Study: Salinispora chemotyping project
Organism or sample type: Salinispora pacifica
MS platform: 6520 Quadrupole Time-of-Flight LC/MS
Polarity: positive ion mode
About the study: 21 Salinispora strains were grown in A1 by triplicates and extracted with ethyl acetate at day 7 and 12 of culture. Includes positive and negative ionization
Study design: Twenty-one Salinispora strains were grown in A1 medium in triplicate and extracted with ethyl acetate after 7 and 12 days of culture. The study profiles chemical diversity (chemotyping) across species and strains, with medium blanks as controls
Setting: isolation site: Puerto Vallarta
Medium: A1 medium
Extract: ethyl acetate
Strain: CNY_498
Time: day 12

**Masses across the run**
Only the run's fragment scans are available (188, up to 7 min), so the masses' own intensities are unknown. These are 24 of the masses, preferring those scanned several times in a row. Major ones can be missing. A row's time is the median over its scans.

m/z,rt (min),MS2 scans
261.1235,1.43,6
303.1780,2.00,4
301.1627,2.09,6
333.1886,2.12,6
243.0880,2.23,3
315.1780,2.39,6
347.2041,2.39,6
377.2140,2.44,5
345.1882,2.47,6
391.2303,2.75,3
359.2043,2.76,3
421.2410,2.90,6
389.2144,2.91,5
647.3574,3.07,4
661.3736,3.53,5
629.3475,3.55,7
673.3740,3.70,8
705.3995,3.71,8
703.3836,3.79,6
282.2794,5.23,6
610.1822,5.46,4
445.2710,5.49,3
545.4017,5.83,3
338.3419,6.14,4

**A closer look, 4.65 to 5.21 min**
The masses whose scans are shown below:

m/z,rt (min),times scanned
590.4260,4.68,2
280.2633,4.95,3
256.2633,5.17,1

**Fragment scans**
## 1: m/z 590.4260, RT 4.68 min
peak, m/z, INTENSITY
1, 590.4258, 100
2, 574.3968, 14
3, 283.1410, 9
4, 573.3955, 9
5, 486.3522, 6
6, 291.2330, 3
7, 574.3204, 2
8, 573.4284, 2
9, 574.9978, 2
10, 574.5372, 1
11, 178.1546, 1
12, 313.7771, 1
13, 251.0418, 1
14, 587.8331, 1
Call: Ion formula probably C31H60NO9+. A better scan would help confirm this. Confidence 0.73.
Peak assignments: 590.4258 C31H60NO9+ precursor | 574.3968 C30H56NO9+ (CH4 lost) | 573.3955 C31H57O9+ (NH3 lost) | 291.2330 C19H31O2+ | 283.1410 C14H21NO5+•

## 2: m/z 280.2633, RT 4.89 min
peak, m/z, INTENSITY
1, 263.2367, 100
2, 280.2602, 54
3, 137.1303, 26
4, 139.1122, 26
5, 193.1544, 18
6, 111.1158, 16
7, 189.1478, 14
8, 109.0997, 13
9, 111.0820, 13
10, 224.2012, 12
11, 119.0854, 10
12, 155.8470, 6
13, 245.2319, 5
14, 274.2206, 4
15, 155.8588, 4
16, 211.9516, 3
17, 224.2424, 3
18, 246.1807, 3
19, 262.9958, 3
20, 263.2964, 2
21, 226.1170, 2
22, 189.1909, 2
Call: Formula candidates: C18H34NO+ 0.86. The first would be C18H33NO as [M+H]+. Under C18H34NO+: peaks explained: 263.2367 C18H31O+, 224.2012 C14H26NO+, 139.1122 C9H15O+, 119.0854 C9H11+, 111.1158 C8H15+. Neutral losses: NH3 to 263.2367.

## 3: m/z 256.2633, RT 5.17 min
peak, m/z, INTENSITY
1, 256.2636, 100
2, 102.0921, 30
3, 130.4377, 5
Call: Ion C16H34NO+, likely [M+H]+ of C16H33NO; structure open. A better scan would help confirm this. Confidence 0.75.
Candidates for C16H33NO [M+H]+, with the chance of each: Palmitamide, CCCCCCCCCCCCCCCC(N)=O: 14% | N-(2-tert-butyl-2-methylpentyl)-N-ethyl-2-methylpropanamide, CCCC(C)(CN(CC)C(=O)C(C)C)C(C)(C)C: 3% | something else: 83%
Peak assignments: 256.2636 C16H34NO+ precursor | 102.0921 C5H12NO+ (C11H22 lost)

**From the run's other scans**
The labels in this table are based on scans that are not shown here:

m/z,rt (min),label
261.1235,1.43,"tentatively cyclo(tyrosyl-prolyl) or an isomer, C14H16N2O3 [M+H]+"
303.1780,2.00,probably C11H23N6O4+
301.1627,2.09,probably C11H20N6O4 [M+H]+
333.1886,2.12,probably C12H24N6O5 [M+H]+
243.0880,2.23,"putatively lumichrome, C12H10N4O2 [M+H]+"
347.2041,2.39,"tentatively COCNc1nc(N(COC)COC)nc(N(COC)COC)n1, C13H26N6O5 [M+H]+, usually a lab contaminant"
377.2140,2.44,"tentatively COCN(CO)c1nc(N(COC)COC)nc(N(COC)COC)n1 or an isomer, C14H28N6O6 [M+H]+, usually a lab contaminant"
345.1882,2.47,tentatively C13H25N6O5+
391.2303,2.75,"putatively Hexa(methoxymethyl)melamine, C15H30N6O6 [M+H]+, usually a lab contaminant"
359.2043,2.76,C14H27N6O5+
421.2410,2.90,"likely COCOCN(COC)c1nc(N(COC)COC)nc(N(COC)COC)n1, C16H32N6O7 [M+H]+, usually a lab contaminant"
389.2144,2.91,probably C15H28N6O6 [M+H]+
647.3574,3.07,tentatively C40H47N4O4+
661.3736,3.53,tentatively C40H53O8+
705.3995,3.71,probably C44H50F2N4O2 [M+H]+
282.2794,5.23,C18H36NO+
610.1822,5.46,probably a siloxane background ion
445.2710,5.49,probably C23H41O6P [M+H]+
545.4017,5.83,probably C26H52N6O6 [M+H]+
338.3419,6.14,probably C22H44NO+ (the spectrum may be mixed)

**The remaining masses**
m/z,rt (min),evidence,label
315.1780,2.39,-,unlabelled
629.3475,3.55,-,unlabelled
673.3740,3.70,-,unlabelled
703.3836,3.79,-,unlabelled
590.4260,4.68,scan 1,tentatively C31H60NO9+
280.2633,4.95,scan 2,unlabelled
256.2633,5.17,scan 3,probably C16H33NO [M+H]+